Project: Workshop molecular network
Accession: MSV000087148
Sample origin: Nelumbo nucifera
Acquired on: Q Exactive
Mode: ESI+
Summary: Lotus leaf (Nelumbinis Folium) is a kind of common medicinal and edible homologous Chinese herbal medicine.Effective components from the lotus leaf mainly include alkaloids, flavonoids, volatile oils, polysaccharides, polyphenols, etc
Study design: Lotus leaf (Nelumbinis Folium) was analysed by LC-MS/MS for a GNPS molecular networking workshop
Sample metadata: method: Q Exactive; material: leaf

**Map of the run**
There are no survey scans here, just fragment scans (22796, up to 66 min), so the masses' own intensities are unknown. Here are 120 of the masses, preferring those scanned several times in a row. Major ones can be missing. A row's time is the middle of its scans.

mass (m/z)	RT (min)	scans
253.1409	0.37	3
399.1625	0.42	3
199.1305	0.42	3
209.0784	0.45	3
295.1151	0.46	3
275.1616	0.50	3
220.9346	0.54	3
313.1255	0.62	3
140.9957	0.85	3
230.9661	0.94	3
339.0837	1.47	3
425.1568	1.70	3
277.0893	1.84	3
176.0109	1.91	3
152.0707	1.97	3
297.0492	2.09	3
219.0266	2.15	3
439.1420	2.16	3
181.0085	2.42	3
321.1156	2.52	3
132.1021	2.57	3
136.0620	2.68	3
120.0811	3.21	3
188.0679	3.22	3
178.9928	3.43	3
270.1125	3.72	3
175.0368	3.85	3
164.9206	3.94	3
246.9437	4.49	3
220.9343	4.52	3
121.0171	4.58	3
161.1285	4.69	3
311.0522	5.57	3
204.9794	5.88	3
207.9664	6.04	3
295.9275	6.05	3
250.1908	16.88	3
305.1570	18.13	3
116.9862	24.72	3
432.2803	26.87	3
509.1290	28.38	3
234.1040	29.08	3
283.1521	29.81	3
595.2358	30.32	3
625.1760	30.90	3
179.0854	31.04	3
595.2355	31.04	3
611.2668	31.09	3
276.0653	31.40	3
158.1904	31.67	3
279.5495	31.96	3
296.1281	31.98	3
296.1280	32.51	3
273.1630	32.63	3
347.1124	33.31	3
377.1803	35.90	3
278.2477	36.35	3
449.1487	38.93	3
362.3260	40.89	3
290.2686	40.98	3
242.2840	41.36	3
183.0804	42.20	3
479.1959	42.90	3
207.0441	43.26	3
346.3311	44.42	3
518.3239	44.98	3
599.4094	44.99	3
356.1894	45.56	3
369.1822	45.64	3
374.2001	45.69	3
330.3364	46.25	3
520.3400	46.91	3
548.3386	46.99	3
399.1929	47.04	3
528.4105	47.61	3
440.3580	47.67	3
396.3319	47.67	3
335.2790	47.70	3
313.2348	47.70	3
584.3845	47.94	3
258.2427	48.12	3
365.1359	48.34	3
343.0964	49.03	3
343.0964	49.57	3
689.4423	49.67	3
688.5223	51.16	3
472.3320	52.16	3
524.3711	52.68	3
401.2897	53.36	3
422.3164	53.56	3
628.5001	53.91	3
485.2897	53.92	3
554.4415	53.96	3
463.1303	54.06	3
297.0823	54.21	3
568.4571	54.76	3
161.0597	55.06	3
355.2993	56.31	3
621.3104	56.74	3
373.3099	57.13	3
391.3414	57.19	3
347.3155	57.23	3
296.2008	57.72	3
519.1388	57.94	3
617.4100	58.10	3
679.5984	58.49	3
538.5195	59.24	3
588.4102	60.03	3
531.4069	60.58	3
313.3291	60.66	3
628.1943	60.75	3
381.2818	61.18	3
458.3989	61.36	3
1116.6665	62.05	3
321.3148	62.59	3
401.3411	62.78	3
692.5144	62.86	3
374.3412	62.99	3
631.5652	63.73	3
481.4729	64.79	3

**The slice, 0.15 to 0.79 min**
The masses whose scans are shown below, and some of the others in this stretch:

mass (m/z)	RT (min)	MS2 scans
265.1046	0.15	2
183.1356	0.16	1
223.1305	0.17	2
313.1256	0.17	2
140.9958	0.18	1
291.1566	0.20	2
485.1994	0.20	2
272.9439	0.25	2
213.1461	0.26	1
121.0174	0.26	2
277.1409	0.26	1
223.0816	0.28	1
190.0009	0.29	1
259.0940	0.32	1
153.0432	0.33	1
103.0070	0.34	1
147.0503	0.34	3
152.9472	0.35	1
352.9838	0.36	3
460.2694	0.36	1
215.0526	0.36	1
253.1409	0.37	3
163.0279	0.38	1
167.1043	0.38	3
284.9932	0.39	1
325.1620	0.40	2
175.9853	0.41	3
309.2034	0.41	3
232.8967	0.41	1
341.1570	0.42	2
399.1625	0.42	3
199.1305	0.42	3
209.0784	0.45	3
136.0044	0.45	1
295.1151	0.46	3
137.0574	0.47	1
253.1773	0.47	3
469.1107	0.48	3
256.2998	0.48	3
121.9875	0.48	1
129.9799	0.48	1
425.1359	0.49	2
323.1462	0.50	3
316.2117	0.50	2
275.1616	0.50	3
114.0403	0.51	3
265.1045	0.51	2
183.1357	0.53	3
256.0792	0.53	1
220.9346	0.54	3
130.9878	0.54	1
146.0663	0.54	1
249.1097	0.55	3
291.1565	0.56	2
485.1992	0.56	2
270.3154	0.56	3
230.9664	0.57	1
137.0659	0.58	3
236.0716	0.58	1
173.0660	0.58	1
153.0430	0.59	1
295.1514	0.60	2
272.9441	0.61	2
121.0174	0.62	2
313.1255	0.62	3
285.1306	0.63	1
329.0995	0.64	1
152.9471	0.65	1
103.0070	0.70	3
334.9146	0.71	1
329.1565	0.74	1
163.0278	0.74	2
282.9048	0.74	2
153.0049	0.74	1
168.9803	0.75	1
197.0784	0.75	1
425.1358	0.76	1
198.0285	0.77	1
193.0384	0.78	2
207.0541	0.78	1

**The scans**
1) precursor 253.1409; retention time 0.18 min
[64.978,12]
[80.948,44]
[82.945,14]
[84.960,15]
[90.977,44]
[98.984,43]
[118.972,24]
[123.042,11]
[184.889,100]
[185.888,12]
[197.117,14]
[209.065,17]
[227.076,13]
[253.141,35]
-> Tentative composition C12H22NaO4+. This spectrum alone may not be enough to confirm it. Some main peaks are unassigned, so the spectrum may be mixed.

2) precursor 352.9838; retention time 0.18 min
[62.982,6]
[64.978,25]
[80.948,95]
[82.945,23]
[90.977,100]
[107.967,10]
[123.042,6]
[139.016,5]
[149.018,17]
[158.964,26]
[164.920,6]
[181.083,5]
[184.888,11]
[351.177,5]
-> Reads as inorganic or metal-containing ion.

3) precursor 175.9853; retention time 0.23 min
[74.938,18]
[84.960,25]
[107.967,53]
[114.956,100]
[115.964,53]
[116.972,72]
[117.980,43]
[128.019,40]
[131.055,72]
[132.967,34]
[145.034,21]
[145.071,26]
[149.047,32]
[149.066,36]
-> Reads as inorganic or metal-containing ion.

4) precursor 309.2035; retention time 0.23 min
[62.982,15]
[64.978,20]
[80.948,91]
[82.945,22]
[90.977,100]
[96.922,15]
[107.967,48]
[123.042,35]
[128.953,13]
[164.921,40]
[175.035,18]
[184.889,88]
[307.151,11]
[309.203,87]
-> No annotation.

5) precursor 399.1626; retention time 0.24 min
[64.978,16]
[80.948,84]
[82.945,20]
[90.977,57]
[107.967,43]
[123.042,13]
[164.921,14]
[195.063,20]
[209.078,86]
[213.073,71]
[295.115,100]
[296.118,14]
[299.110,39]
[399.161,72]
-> Ion C17H28NaO9+, likely [M+Na]+ of C17H28O9; structure open.
Annotated peaks:
- 123.042 C5H8NaO2+
- 195.063 C8H12NaO4+
- 209.078 C9H14NaO4+ (C8H14O5 lost)
- 213.073 C8H14NaO5+ (C9H14O4 lost)
- 295.115 C13H20NaO6+ (C4H8O3 lost)
- 299.110 C12H20NaO7+ (C5H8O2 lost)
- 399.161 C17H28NaO9+ precursor

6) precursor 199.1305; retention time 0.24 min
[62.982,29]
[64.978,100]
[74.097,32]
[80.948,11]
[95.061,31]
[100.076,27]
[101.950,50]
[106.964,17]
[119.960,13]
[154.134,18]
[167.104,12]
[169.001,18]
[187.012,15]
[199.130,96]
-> Mass differences fit CH4O to 167.104. Small ions: 154.134 C8H16N3+, 74.097 C4H12N+.

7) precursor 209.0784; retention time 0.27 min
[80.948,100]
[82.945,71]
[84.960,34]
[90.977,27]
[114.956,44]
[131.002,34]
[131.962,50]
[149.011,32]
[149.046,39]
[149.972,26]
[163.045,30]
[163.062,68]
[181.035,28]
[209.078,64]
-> Small ions: 149.046 C6H5N4O+.

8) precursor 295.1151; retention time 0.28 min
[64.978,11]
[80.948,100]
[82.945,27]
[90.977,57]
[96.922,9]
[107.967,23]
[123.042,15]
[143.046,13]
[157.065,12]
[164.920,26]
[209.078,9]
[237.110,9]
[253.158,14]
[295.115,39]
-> Composition C13H20NaO6+; not identified further. This ion alone may not settle the call. Some main peaks are unassigned, so the spectrum may be mixed.

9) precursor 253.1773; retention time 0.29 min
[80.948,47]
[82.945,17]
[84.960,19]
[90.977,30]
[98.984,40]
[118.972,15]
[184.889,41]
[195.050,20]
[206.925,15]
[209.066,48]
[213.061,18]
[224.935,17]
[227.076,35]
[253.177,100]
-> Not annotated.

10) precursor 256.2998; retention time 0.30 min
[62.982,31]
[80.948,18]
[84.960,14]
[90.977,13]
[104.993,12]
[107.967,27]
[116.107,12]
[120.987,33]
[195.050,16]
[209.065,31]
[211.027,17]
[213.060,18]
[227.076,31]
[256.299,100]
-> Unassigned.

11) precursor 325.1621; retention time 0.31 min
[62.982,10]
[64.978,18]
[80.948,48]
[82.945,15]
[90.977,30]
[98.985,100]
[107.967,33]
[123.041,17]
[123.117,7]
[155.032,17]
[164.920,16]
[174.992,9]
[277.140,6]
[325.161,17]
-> Tentative composition C15H26NaO6+. This spectrum alone may not be enough to confirm it. Some main peaks are unassigned, so the spectrum may be mixed.

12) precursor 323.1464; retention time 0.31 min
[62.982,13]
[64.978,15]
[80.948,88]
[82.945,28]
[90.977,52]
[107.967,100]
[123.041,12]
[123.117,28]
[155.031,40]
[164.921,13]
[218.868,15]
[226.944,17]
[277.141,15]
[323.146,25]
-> Tentative composition C15H24NaO6+. This spectrum alone may not be enough to confirm it. Some main peaks are unassigned, so the spectrum may be mixed.

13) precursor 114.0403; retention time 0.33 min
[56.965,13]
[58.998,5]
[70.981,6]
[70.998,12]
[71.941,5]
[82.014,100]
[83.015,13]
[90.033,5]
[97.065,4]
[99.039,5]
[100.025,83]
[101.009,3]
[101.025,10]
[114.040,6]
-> Probably not a sample metabolite as such: magnesium adduct ion, MgC3H8NO2+.

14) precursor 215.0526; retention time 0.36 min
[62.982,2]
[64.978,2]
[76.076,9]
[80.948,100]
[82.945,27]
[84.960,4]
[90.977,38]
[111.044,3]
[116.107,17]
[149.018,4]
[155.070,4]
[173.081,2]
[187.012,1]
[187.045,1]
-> No annotation.

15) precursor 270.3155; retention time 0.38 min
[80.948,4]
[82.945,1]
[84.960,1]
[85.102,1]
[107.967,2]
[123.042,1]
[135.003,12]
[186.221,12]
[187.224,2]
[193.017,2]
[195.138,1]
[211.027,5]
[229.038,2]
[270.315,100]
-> Composition C18H40N+; not identified further.

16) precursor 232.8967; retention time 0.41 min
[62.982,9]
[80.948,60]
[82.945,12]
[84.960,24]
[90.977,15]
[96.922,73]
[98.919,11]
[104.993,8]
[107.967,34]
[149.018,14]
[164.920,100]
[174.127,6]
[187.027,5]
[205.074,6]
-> Reads as inorganic or metal-containing ion.

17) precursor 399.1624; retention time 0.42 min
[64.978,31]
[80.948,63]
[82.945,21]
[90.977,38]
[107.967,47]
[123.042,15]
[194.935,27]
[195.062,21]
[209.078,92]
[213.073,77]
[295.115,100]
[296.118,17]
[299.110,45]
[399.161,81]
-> Ion C17H28NaO9+, likely [M+Na]+ of C17H28O9; structure open.
Annotated peaks:
- 123.042 C5H8NaO2+
- 195.062 C8H12NaO4+
- 209.078 C9H14NaO4+ (C8H14O5 lost)
- 213.073 C8H14NaO5+ (C9H14O4 lost)
- 295.115 C13H20NaO6+ (C4H8O3 lost)
- 299.110 C12H20NaO7+ (C5H8O2 lost)
- 399.161 C17H28NaO9+ precursor

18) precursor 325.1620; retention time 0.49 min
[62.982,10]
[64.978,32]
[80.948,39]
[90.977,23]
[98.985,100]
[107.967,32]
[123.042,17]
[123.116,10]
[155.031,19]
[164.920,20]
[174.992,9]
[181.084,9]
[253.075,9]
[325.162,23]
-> Tentative composition C15H26NaO6+. This spectrum alone may not be enough to confirm it.

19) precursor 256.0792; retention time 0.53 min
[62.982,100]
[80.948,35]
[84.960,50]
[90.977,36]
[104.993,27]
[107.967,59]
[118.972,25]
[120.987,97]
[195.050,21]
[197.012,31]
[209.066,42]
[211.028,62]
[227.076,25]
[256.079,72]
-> No annotation.

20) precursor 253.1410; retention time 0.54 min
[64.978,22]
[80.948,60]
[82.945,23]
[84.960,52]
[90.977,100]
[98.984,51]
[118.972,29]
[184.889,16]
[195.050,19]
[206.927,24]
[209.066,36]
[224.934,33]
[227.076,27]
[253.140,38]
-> Tentative composition C12H22NaO4+. This spectrum alone may not be enough to confirm it. Some main peaks are unassigned, so the spectrum may be mixed.

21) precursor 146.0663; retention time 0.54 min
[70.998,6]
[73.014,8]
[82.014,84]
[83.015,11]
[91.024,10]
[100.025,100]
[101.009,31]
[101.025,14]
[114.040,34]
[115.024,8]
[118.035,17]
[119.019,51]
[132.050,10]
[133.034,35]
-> Mass differences fit C2H4 to 118.035, CH4O to 114.040, C2H7N to 101.009, C2H6O to 100.025.

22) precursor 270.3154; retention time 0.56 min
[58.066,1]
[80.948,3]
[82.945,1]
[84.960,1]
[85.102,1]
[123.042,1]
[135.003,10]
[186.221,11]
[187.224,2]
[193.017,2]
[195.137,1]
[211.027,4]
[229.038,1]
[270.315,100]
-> Composition C18H40N+; not identified further.

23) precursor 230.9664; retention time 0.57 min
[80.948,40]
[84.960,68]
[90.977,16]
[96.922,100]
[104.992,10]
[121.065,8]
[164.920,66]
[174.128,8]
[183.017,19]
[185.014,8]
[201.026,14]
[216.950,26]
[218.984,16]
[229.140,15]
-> Reads as inorganic or metal-containing ion.

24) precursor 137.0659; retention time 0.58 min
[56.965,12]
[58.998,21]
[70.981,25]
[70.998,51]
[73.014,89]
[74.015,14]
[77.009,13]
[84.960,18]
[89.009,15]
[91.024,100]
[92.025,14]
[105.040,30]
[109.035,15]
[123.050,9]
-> Probably not a sample metabolite as such: magnesium adduct ion, MgC3H13O4+.

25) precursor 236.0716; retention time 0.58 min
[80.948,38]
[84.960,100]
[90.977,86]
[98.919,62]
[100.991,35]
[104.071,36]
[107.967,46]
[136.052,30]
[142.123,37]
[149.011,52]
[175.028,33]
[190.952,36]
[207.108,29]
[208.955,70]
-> Small ions: 104.071 C4H10NO2+.

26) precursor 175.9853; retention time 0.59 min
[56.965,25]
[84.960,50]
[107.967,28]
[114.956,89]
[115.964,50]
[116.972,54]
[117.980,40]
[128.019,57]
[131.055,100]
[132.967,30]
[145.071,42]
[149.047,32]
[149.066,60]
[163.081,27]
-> Reads as inorganic or metal-containing ion.

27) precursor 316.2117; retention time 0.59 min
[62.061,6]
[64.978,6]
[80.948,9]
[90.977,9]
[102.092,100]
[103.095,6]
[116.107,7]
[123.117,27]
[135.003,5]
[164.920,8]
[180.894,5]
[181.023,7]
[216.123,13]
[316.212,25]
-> Ion C16H30NO5+, likely [M+H]+ of C16H29NO5; structure open.
Ranked candidates for C16H29NO5 [M+H]+:
- COC(=O)CCC(=O)OCCN1C(C)(C)CC(O)CC1(C)C (0.44)
- C=C(CC(=O)OC)OOCCN1C(C)(C)CC(O)CC1(C)C (0.09)
- other (0.47)
Annotated peaks:
- 62.061 C2H8NO+
- 102.092 C5H12NO+
- 116.107 C6H14NO+
- 123.117 C9H15+ (C7H15NO5 lost)
- 216.123 C10H18NO4+ (C6H12O lost)
- 316.212 C16H30NO5+ precursor

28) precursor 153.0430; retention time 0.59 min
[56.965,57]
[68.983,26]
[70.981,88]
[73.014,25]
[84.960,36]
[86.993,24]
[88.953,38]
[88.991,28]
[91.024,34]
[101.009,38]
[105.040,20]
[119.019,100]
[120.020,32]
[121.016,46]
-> Mass differences fit CH4O to 121.016, CH4S to 105.040.

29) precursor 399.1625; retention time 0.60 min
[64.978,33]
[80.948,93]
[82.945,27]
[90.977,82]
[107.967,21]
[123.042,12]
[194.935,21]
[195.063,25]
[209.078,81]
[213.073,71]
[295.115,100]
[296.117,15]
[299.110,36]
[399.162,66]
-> Ion C17H28NaO9+, likely [M+Na]+ of C17H28O9; structure open.
Annotated peaks:
- 123.042 C5H8NaO2+
- 195.063 C8H12NaO4+
- 209.078 C9H14NaO4+ (C8H14O5 lost)
- 213.073 C8H14NaO5+ (C9H14O4 lost)
- 295.115 C13H20NaO6+ (C4H8O3 lost)
- 299.110 C12H20NaO7+ (C5H8O2 lost)
- 399.162 C17H28NaO9+ precursor

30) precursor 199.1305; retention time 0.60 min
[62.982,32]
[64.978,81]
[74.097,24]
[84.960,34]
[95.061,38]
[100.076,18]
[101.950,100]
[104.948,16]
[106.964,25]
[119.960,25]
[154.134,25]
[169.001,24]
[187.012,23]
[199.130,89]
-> Small ions: 154.134 C8H16N3+.

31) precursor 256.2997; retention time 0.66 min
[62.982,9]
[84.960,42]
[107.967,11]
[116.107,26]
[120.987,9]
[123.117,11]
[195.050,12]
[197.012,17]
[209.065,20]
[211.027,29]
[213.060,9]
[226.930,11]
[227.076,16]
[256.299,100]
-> Tentative composition C17H38N+. Some main peaks are unassigned, so the spectrum may be mixed.

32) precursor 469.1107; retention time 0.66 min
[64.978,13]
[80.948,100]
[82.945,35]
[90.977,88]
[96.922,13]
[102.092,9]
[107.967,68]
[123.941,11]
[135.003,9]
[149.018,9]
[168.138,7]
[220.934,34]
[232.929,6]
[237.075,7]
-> Small ions: 168.138 C10H18NO+, 102.092 C5H12NO+.

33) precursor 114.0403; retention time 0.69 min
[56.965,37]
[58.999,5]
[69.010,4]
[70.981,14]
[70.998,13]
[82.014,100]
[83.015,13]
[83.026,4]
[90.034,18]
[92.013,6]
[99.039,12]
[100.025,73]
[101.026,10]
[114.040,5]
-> Probably not a sample metabolite as such: magnesium adduct ion, MgC3H8NO2+.

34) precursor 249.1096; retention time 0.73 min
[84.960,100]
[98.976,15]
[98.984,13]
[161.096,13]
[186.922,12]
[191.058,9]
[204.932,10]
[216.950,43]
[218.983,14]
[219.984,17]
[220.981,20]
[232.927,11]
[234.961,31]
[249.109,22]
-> Unknown.

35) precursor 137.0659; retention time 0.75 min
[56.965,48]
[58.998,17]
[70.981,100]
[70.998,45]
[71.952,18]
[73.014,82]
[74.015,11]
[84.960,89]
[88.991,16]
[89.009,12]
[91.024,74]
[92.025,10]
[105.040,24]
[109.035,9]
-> Probably not a sample metabolite as such: magnesium adduct ion, MgC3H13O4+.

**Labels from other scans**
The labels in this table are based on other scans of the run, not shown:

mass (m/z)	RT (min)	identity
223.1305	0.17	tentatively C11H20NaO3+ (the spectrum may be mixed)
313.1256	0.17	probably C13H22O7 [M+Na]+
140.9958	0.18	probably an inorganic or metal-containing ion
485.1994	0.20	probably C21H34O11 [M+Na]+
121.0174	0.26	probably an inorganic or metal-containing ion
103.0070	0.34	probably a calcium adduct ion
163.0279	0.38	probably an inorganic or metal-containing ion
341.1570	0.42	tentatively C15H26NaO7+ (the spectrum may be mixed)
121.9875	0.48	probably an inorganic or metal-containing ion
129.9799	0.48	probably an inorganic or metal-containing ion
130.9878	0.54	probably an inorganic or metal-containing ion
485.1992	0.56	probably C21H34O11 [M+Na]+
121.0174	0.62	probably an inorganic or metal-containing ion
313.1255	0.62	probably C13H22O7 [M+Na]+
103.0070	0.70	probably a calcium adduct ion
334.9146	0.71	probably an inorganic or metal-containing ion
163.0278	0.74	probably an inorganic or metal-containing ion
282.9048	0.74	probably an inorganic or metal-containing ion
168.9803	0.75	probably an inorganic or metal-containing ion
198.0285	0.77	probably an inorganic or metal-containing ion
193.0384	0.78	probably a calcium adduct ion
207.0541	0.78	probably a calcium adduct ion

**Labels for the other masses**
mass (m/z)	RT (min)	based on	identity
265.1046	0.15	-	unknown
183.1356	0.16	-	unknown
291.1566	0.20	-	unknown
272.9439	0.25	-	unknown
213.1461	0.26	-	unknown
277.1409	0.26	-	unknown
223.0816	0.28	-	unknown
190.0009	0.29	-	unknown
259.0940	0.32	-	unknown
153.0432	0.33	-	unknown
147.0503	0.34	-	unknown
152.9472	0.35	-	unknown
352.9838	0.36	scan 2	probably an inorganic or metal-containing ion
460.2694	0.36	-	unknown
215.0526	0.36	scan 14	unknown
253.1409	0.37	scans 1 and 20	tentatively C12H22NaO4+ (the spectrum may be mixed)
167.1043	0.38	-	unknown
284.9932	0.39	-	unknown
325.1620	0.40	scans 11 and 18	tentatively C15H26NaO6+ (the spectrum may be mixed)
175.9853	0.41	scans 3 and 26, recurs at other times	probably an inorganic or metal-containing ion (perhaps background, or a peak's tail)
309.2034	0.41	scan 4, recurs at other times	unknown (perhaps background, or a peak's tail)
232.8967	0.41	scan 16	probably an inorganic or metal-containing ion
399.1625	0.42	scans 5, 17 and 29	probably C17H28O9 [M+Na]+
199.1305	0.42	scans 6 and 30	unknown
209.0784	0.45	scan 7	unknown
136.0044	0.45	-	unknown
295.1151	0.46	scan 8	probably C13H20NaO6+ (the spectrum may be mixed)
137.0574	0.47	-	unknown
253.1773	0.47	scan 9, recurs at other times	unknown (perhaps background, or a peak's tail)
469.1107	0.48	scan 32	unknown
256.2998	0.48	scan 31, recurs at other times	tentatively C17H38N+ (the spectrum may be mixed) (perhaps background, or a peak's tail)
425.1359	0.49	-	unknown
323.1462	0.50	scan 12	tentatively C15H24NaO6+ (the spectrum may be mixed)
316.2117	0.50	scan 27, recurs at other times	probably C16H29NO5 [M+H]+ (perhaps background, or a peak's tail)
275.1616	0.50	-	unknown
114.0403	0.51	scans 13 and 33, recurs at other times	probably a magnesium adduct ion (perhaps background, or a peak's tail)
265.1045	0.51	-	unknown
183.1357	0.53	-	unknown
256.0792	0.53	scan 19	unknown
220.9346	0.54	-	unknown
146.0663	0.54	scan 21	unknown
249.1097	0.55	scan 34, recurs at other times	unknown (perhaps background, or a peak's tail)
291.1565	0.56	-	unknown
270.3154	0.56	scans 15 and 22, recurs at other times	probably C18H40N+ (perhaps background, or a peak's tail)
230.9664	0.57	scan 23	probably an inorganic or metal-containing ion
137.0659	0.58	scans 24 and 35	probably a magnesium adduct ion
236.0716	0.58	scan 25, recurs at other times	unknown (perhaps background, or a peak's tail)
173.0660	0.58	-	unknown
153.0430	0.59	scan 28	unknown
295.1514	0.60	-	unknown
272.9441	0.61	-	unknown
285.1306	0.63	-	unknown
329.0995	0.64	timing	probably [M+K]+ of the molecule that gives 313.1255 (C13H22O7)
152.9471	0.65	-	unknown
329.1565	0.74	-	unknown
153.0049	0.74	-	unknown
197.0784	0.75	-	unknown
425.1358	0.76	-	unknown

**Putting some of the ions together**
- At 0.62 min, 2 masses probably come from one molecule, C13H22O7: 313.1255 [M+Na]+ and 329.0995 [M+K]+.